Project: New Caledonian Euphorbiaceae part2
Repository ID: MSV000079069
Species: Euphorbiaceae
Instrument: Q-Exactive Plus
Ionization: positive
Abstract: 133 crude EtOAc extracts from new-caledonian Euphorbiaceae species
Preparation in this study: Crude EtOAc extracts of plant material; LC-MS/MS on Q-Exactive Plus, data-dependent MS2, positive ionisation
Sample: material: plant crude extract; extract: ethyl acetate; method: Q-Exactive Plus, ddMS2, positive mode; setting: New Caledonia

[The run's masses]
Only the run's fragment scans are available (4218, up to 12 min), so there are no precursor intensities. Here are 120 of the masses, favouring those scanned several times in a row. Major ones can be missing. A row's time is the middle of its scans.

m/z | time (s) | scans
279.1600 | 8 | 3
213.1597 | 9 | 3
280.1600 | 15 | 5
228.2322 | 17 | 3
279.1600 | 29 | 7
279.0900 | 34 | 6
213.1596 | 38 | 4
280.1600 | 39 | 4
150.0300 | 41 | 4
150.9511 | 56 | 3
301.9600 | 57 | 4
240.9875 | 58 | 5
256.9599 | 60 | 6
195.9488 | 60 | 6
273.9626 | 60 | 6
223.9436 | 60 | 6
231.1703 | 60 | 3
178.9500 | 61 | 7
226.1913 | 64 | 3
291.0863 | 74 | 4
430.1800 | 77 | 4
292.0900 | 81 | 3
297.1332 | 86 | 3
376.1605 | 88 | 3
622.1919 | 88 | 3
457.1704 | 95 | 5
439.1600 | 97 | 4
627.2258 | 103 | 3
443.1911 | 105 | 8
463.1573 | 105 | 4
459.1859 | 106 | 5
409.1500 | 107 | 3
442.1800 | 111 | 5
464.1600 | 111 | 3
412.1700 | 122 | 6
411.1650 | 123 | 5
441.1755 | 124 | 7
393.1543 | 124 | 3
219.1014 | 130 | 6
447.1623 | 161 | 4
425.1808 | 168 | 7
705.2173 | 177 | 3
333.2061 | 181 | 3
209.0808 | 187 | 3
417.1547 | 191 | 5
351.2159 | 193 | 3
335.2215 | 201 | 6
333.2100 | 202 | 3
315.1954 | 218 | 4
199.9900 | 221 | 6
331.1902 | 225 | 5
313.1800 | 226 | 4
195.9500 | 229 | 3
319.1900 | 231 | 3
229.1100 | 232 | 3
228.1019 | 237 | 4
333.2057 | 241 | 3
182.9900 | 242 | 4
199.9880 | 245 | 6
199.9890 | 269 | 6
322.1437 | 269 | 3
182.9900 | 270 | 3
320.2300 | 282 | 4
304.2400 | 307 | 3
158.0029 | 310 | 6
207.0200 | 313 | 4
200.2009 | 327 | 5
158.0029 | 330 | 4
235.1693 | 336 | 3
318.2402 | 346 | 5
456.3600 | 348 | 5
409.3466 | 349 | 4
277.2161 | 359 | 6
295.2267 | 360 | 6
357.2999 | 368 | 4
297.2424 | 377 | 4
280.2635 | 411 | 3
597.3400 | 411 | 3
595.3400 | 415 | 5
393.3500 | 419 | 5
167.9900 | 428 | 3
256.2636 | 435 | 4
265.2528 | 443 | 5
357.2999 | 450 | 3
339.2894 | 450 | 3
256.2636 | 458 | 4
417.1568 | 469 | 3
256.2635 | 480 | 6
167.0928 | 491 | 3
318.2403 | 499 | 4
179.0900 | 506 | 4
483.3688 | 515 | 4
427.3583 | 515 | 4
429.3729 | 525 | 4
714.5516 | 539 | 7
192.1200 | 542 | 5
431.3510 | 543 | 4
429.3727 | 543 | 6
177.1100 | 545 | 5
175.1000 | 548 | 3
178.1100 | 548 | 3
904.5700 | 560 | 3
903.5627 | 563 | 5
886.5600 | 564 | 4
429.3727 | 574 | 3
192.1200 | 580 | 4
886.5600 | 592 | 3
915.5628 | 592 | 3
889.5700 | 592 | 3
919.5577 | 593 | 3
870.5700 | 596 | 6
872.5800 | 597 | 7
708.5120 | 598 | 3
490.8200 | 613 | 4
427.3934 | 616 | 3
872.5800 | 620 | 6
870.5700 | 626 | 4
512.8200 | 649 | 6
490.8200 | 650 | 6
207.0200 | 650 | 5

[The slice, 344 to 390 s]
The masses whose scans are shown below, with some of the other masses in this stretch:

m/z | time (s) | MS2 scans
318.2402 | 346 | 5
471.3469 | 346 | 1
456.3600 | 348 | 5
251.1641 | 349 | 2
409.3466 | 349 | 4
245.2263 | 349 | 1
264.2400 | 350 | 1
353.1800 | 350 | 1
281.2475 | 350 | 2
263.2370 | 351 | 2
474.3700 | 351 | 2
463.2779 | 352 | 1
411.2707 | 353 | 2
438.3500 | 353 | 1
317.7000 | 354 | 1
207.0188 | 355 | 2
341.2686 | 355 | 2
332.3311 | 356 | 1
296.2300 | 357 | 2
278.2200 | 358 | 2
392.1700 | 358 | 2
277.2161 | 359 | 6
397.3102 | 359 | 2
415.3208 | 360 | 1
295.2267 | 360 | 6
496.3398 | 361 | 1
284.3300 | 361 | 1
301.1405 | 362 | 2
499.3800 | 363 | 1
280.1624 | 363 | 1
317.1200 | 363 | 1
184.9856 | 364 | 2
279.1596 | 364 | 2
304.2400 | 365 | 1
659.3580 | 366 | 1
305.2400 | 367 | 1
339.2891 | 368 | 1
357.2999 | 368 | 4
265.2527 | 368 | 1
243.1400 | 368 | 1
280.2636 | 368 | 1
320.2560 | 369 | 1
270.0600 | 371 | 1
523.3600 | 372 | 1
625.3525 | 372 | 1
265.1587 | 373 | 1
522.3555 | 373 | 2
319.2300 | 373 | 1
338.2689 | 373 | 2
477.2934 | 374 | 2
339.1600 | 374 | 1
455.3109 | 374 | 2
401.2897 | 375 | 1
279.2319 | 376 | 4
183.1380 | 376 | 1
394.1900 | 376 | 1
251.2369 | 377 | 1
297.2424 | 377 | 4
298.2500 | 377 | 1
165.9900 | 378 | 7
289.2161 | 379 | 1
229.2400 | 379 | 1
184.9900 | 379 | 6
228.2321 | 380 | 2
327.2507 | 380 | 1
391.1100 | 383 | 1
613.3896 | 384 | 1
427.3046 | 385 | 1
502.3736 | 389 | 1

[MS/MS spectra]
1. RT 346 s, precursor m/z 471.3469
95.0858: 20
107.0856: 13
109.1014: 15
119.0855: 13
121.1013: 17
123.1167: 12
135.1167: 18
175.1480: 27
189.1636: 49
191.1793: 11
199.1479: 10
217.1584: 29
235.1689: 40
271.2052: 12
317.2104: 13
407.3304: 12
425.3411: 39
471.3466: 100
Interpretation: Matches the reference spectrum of enoxolone. Formula C30H46O4, ion [M+H]+, structure CC1(C(=O)O)CCC2(C)CCC3(C)C(=CC(=O)C4C5(C)CCC(O)C(C)(C)C5CCC43C)C2C1. Ambiguous: CC1(C(=O)O)CCC2(C)CCC3(C)C(=C2C1)CC(=O)C1C2(C)CCC(O)C(C)(C)C2CCC13C fits too. Compound class: Lipids and lipid-like molecules > Prenol lipids.
Peak formulas, by exact mass: m/z 471.3466 precursor | m/z 425.3411 C29H45O2+ (loss of CH2O2) | m/z 407.3304 C29H43O+ (loss of CH2O2 + H2O) | m/z 271.2052 C19H27O+ | m/z 235.1689 C15H23O2+ | m/z 217.1584 C15H21O+ | m/z 199.1479 C15H19+ | m/z 191.1793 C14H23+ | m/z 189.1636 C14H21+ | m/z 175.1480 C13H19+ | m/z 135.1167 C10H15+ | m/z 123.1167 C9H15+ | m/z 121.1013 C9H13+ | m/z 119.0855 C9H11+ | m/z 109.1014 C8H13+ | m/z 107.0856 C8H11+ | m/z 95.0858 C7H11+

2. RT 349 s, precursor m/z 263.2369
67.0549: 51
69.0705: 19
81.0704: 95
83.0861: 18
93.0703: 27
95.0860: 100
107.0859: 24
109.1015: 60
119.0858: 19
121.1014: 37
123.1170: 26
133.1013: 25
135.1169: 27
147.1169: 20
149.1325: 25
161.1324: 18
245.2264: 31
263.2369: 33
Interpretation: [M+H]+, C18H30O, CC(C)(C)c1cc(C(C)(C)C)c(O)c(C(C)(C)C)c1, 2,4,6-Tri-tert-butylphenol [level 2]. Belongs to Benzenoids > Benzene and substituted derivatives.
Peak formulas, by exact mass: m/z 263.2369 precursor | m/z 245.2264 C18H29+ (loss of H2O) | m/z 161.1324 C12H17+ (loss of C6H14O) | m/z 149.1325 C11H17+ (loss of C7H14O) | m/z 147.1169 C11H15+ (loss of C7H16O) | m/z 135.1169 C10H15+ (loss of C8H16O) | m/z 133.1013 C10H13+ (loss of C8H18O) | m/z 123.1170 C9H15+ (loss of C9H16O) | m/z 121.1014 C9H13+ (loss of C9H18O) | m/z 119.0858 C9H11+ (loss of C9H20O) | m/z 109.1015 C8H13+ (loss of C10H18O) | m/z 107.0859 C8H11+ (loss of C10H20O) | m/z 95.0860 C7H11+ (loss of C11H20O) | m/z 93.0703 C7H9+ (loss of C11H22O) | m/z 83.0861 C6H11+ (loss of C12H20O) | m/z 81.0704 C6H9+ (loss of C12H22O) | m/z 69.0705 C5H9+ (loss of C13H22O) | m/z 67.0549 C5H7+ (loss of C13H24O)

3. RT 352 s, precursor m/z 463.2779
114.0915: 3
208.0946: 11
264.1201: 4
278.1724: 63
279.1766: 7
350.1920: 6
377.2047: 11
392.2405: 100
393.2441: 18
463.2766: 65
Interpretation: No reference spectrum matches. Formula: undetermined.

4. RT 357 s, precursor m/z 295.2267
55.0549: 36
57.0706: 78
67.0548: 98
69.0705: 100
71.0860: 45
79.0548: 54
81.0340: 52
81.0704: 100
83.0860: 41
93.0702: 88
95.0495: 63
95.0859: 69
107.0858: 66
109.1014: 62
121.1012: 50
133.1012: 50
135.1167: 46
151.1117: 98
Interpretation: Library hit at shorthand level: FA 18:3;O | C18H30O3 | [M+H]+. The places of the oxygens and of any double bond are not determined. Belongs to fatty acid.
Peak formulas, by exact mass: m/z 151.1117 C10H15O+ (loss of C8H16O2) | m/z 135.1167 C10H15+ (loss of C8H16O3) | m/z 133.1012 C10H13+ (loss of C8H18O3) | m/z 121.1012 C9H13+ (loss of C9H18O3) | m/z 109.1014 C8H13+ (loss of C10H18O3) | m/z 107.0858 C8H11+ (loss of C10H20O3) | m/z 95.0859 C7H11+ | m/z 95.0495 C6H7O+ | m/z 93.0702 C7H9+ | m/z 83.0860 C6H11+ | m/z 81.0704 C6H9+ | m/z 81.0340 C5H5O+ | m/z 79.0548 C6H7+ | m/z 71.0860 C5H11+ | m/z 69.0705 C5H9+ | m/z 67.0548 C5H7+ | m/z 57.0706 C4H9+ | m/z 55.0549 C4H7+

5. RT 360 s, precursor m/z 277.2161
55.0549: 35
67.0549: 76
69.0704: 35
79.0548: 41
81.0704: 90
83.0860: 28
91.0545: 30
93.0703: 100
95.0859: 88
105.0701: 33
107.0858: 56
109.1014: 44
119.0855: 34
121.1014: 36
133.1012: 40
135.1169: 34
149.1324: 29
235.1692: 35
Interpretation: Comes out with scan 4, and the two masses fit one molecule, C18H30O3, as [M+H]+ there and [M+H-H2O]+ here. From this scan alone: C18H28O2, seen as [M+H]+: FA 18:4. Double-bond position and branching are not determined. Class: fatty acid.
Peak formulas, by exact mass: m/z 149.1324 C11H17+ (loss of C7H12O2) | m/z 135.1169 C10H15+ (loss of C8H14O2) | m/z 133.1012 C10H13+ (loss of C8H16O2) | m/z 121.1014 C9H13+ (loss of C9H16O2) | m/z 119.0855 C9H11+ (loss of C9H18O2) | m/z 109.1014 C8H13+ (loss of C10H16O2) | m/z 107.0858 C8H11+ (loss of C10H18O2) | m/z 105.0701 C8H9+ (loss of C10H20O2) | m/z 95.0859 C7H11+ (loss of C11H18O2) | m/z 93.0703 C7H9+ (loss of C11H20O2) | m/z 91.0545 C7H7+ (loss of C11H22O2) | m/z 83.0860 C6H11+ (loss of C12H18O2) | m/z 81.0704 C6H9+ (loss of C12H20O2) | m/z 79.0548 C6H7+ (loss of C12H22O2) | m/z 69.0704 C5H9+ | m/z 67.0549 C5H7+ | m/z 55.0549 C4H7+

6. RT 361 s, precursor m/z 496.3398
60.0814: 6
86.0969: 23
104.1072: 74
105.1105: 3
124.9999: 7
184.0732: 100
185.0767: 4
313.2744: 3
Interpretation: Fragments are those of a lysophosphatidylcholine. Mass fits LPC 16:0, C24H50NO7P, as [M+H]+.
Peak formulas, by exact mass: m/z 184.0732 C5H15NO4P+ | m/z 124.9999 C2H6O4P+ | m/z 104.1072 C5H14NO+ | m/z 86.0969 C5H12N+ | m/z 60.0814 C3H10N+

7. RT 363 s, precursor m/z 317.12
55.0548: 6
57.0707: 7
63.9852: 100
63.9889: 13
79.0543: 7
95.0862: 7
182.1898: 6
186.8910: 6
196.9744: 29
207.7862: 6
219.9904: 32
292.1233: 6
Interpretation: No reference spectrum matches. Formula: undetermined. Small ions: 79.0543 C6H7+, 55.0548 C4H7+.

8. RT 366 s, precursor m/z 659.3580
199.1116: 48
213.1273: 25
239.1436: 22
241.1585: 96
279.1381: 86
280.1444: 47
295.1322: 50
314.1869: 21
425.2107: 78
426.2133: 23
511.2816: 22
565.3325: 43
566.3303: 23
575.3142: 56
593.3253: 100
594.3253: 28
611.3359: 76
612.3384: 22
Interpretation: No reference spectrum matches. Formula: undetermined.

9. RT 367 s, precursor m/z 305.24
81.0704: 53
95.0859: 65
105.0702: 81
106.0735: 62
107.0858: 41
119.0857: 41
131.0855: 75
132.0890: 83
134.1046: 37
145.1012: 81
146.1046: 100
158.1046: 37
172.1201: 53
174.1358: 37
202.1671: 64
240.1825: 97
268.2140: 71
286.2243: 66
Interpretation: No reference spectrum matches. Formula: undetermined. Small ions: 174.1358 C6H16N5O+, 172.1201 C6H14N5O+, 105.0702 C8H9+, 95.0859 C7H11+, 81.0704 C6H9+.

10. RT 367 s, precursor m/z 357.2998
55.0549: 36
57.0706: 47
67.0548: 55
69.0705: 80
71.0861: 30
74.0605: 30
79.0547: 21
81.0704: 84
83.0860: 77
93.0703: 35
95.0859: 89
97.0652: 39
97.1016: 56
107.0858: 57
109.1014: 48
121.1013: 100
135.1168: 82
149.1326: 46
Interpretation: MG 18:1, C21H40O4, [M+H]+ (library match). Belongs to monoacylglycerol.
Peak formulas, by exact mass: m/z 149.1326 C11H17+ | m/z 135.1168 C10H15+ | m/z 121.1013 C9H13+ | m/z 109.1014 C8H13+ | m/z 107.0858 C8H11+ | m/z 97.1016 C7H13+ | m/z 97.0652 C6H9O+ | m/z 95.0859 C7H11+ | m/z 93.0703 C7H9+ | m/z 83.0860 C6H11+ | m/z 81.0704 C6H9+ | m/z 79.0547 C6H7+ | m/z 71.0861 C5H11+ | m/z 69.0705 C5H9+ | m/z 67.0548 C5H7+ | m/z 57.0706 C4H9+ | m/z 55.0549 C4H7+

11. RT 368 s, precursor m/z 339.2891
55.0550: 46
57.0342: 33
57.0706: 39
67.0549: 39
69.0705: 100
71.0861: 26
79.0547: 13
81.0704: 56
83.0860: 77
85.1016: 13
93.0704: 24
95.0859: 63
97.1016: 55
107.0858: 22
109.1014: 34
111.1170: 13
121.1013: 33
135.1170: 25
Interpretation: Elutes with scan 10, and the two masses fit one molecule, C21H40O4, as [M+H]+ there and [M+H-H2O]+ here. MG 18:1, C21H40O4, [M+H-H2O]+ (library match). Compound class: monoacylglycerol.
Peak formulas, by exact mass: m/z 135.1170 C10H15+ | m/z 121.1013 C9H13+ | m/z 111.1170 C8H15+ | m/z 109.1014 C8H13+ | m/z 107.0858 C8H11+ | m/z 97.1016 C7H13+ | m/z 95.0859 C7H11+ | m/z 93.0704 C7H9+ | m/z 85.1016 C6H13+ | m/z 83.0860 C6H11+ | m/z 81.0704 C6H9+ | m/z 79.0547 C6H7+ | m/z 71.0861 C5H11+ | m/z 69.0705 C5H9+ | m/z 67.0549 C5H7+ | m/z 57.0706 C4H9+ | m/z 57.0342 C3H5O+ | m/z 55.0550 C4H7+

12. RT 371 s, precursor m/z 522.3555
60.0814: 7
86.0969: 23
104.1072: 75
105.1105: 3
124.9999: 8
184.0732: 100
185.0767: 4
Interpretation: LPC 18:1, C26H52NO7P, [M+H]+; lysophosphatidylcholine by its class-specific fragments. Double-bond position and branching are not determined.
Peak formulas, by exact mass: m/z 184.0732 C5H15NO4P+ | m/z 124.9999 C2H6O4P+ | m/z 104.1072 C5H14NO+ | m/z 86.0969 C5H12N+ | m/z 60.0814 C3H10N+

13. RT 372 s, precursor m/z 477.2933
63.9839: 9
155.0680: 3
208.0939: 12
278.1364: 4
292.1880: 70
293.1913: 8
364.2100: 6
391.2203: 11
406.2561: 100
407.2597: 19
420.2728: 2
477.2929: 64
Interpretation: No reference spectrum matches. Formula: undetermined.

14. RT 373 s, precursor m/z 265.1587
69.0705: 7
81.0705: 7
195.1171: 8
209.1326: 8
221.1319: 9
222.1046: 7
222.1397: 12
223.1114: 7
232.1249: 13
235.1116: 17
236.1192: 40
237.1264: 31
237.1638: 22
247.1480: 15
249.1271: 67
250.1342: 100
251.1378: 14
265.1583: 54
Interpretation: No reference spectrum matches. Formula: undetermined. Small ions: 81.0705 C6H9+.

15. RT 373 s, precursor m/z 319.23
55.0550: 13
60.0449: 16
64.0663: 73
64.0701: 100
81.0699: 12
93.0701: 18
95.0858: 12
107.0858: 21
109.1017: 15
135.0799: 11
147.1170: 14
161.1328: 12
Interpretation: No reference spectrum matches. Formula: undetermined. Small ions: 109.1017 C8H13+, 107.0858 C8H11+, 95.0858 C7H11+, 93.0701 C7H9+, 81.0699 C6H9+, 60.0449 C2H6NO+.

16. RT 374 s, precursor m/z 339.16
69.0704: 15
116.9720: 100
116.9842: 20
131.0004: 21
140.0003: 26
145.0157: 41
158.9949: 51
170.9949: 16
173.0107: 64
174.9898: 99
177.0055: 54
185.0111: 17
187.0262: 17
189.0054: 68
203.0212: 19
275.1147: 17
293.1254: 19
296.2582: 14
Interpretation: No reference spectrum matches. Formula: undetermined. Small ions: 69.0704 C5H9+.

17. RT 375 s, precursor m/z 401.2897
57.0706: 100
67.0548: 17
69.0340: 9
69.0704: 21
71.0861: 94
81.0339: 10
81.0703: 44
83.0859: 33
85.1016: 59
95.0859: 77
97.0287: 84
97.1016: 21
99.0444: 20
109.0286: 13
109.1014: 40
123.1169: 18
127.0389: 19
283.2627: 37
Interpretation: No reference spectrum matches. Formula: undetermined. Small ions: 127.0389 C6H7O3+, 123.1169 C9H15+, 109.1014 C8H13+, 109.0286 C6H5O2+, 99.0444 C5H7O2+, 97.1016 C7H13+, 97.0287 C5H5O2+, 95.0859 C7H11+, 85.1016 C6H13+, 83.0859 C6H11+, 81.0703 C6H9+, 81.0339 C5H5O+, 71.0861 C5H11+, 69.0704 C5H9+, 69.0340 C4H5O+, 67.0548 C5H7+.

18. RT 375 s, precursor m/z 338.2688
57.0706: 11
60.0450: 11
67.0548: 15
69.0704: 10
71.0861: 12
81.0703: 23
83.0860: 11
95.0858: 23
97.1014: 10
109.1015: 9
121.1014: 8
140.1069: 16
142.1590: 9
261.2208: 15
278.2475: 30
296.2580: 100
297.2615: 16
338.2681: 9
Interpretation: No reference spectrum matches. Formula: undetermined. Small ions: 142.1590 C9H20N+, 140.1069 C8H14NO+, 121.1014 C9H13+, 109.1015 C8H13+, 97.1014 C7H13+, 95.0858 C7H11+, 83.0860 C6H11+, 81.0703 C6H9+, 71.0861 C5H11+, 69.0704 C5H9+, 67.0548 C5H7+.

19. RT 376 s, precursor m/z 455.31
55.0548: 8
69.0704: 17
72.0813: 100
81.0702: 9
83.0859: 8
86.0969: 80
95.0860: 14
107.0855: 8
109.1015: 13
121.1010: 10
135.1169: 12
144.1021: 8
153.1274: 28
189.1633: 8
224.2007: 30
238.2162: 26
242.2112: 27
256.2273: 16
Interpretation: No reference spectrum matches. Formula: undetermined. Small ions: 153.1274 C10H17O+, 144.1021 C7H14NO2+, 135.1169 C10H15+, 121.1010 C9H13+, 109.1015 C8H13+, 107.0855 C8H11+, 95.0860 C7H11+, 86.0969 C5H12N+, 83.0859 C6H11+, 81.0702 C6H9+, 72.0813 C4H10N+, 69.0704 C5H9+. Possible markers: 86.0969 (leucine or isoleucine immonium).

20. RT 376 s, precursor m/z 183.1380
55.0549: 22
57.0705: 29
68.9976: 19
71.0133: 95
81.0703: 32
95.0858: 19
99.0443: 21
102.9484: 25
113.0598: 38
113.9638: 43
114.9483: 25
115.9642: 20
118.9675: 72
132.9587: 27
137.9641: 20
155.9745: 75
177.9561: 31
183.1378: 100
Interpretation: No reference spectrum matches. Formula: undetermined. Small ions: 113.0598 C6H9O2+, 99.0443 C5H7O2+, 95.0858 C7H11+, 81.0703 C6H9+, 71.0133 C3H3O2+.

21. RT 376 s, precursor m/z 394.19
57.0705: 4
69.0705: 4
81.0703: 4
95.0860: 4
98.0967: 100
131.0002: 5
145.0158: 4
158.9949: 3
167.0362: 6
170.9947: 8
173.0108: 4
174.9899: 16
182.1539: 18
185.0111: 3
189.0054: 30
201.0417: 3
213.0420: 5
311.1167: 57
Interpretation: Likely metal adduct ion. Estimated probability 0.51.

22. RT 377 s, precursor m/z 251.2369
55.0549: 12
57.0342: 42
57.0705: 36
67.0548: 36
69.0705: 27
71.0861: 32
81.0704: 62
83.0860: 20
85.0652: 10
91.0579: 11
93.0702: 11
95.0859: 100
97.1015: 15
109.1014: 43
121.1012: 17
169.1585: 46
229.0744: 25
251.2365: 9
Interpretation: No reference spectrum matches. Formula: undetermined. Small ions: 169.1585 C11H21O+, 121.1012 C9H13+, 109.1014 C8H13+, 97.1015 C7H13+, 95.0859 C7H11+, 93.0702 C7H9+, 85.0652 C5H9O+, 83.0860 C6H11+, 81.0704 C6H9+, 71.0861 C5H11+, 69.0705 C5H9+.

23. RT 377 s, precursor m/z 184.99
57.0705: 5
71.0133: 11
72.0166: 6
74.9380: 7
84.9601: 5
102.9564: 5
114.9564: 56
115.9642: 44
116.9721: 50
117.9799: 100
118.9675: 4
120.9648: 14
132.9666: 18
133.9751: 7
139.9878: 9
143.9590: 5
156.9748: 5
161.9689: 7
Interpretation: Likely inorganic or metal-containing ion. Estimated probability 0.80.

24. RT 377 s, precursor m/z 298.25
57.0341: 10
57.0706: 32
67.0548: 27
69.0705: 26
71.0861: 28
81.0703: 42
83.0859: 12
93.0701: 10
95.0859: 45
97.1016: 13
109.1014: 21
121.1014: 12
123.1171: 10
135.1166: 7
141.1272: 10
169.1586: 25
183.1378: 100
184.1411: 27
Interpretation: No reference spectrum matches. Formula: undetermined. Small ions: 169.1586 C11H21O+, 141.1272 C9H17O+, 123.1171 C9H15+, 121.1014 C9H13+, 109.1014 C8H13+, 97.1016 C7H13+, 95.0859 C7H11+, 93.0701 C7H9+, 83.0859 C6H11+, 81.0703 C6H9+, 71.0861 C5H11+, 67.0548 C5H7+.

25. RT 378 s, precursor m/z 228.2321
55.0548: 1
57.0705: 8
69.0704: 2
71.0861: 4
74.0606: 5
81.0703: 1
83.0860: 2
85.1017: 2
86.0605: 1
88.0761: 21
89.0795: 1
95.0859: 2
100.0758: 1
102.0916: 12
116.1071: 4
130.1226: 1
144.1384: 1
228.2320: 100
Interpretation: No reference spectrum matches. Formula: undetermined. Small ions: 130.1226 C7H16NO+, 116.1071 C6H14NO+, 102.0916 C5H12NO+, 88.0761 C4H10NO+, 85.1017 C6H13+, 83.0860 C6H11+, 74.0606 C3H8NO+, 71.0861 C5H11+, 69.0704 C5H9+.

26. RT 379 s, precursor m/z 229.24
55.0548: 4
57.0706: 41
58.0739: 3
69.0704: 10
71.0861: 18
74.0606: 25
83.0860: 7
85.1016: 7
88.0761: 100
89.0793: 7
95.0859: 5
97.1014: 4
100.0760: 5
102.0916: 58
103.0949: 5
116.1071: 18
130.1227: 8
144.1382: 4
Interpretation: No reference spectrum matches. Formula: undetermined.

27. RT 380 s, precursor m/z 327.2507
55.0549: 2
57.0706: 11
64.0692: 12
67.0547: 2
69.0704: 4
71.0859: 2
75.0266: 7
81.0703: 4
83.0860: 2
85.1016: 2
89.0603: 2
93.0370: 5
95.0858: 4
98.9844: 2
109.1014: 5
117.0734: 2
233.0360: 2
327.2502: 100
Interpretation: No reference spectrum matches. Formula: undetermined. Small ions: 109.1014 C8H13+, 95.0858 C7H11+, 89.0603 C4H9O2+, 85.1016 C6H13+, 83.0860 C6H11+, 81.0703 C6H9+, 71.0859 C5H11+, 69.0704 C5H9+, 67.0547 C5H7+. Possible markers: 89.0603 (polyethylene glycol unit).

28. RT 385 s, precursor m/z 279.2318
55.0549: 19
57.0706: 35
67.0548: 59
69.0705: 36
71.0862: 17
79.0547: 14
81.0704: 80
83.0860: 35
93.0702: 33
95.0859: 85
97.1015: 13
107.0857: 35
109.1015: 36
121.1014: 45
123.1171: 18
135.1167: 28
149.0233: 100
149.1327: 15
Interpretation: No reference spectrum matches. Formula: undetermined. Small ions: 149.1327 C11H17+, 135.1167 C10H15+, 123.1171 C9H15+, 121.1014 C9H13+, 109.1015 C8H13+, 107.0857 C8H11+, 97.1015 C7H13+, 95.0859 C7H11+, 93.0702 C7H9+, 83.0860 C6H11+, 81.0704 C6H9+, 79.0547 C6H7+, 69.0705 C5H9+.

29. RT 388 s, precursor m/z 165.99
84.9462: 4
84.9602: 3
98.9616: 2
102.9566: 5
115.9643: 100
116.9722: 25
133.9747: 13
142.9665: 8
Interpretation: Likely inorganic or metal-containing ion. Estimated probability 0.80.

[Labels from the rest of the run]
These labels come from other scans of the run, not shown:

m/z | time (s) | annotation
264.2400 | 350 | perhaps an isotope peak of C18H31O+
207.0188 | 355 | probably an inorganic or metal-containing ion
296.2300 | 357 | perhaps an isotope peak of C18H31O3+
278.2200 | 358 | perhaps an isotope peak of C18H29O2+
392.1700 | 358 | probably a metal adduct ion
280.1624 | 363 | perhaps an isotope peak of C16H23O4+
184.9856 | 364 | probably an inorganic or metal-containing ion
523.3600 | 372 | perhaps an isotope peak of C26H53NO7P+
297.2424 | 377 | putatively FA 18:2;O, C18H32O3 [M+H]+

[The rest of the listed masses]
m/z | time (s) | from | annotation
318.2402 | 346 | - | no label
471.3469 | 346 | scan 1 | putatively enoxolone or an isomer, C30H46O4 [M+H]+
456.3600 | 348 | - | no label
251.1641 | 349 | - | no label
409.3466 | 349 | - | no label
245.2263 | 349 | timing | probably [M+H-H2O]+ of the molecule that gives 263.2370 (putatively 2,4,6-Tri-tert-butylphenol), usually a lab contaminant
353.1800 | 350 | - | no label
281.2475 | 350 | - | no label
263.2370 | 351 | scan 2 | putatively 2,4,6-Tri-tert-butylphenol, C18H30O [M+H]+, usually a lab contaminant
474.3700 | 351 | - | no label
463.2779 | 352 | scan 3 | no label
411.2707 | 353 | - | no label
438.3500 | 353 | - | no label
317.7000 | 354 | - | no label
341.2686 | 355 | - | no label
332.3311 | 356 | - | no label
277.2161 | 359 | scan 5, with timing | putatively FA 18:4, C18H28O2 [M+H]+, though it may just be [M+H-H2O]+ of the molecule that gives 295.2267 (putatively FA 18:3;O)
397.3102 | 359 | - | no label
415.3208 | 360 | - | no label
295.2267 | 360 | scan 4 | putatively FA 18:3;O, C18H30O3 [M+H]+
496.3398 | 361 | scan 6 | LPC 16:0, C24H50NO7P [M+H]+
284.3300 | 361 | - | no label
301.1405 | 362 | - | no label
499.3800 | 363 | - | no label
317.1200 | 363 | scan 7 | no label
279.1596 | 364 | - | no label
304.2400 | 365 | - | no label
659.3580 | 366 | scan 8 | no label
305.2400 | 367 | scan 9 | no label
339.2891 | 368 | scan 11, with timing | probably [M+H-H2O]+ of the molecule that gives 357.2999 (putatively MG 18:1)
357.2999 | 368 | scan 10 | putatively MG 18:1, C21H40O4 [M+H]+
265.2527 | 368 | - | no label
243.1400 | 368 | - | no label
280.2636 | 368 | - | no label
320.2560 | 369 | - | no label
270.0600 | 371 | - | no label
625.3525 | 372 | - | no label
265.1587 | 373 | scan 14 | no label
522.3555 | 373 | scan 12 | LPC 18:1, C26H52NO7P [M+H]+
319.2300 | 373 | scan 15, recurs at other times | no label (perhaps background, or a peak's tail)
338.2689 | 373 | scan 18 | no label
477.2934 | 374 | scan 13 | no label
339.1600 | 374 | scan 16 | no label
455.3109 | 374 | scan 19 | no label
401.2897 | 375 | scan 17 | no label
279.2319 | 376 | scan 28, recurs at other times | no label (perhaps background, or a peak's tail)
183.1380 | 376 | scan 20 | no label
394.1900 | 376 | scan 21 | probably a metal adduct ion
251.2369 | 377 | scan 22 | no label
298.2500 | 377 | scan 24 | no label
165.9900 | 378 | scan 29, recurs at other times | probably an inorganic or metal-containing ion (perhaps background, or a peak's tail)
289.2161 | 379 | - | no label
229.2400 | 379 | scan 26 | no label
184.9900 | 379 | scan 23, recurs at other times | probably an inorganic or metal-containing ion (perhaps background, or a peak's tail)
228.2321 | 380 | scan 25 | no label
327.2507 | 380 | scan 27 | no label
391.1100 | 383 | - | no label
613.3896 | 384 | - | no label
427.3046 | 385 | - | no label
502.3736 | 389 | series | likely a PEG-type polymer or detergent, one of a series with steps of C2H4O

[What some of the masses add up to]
- At 351 s, 2 masses probably come from one molecule, putatively 2,4,6-Tri-tert-butylphenol (C18H30O), usually a lab contaminant: 263.2370 [M+H]+ and 245.2263 [M+H-H2O]+.
- At 368 s, 2 masses probably come from one molecule, putatively MG 18:1 (C21H40O4): 357.2999 [M+H]+ and 339.2891 [M+H-H2O]+.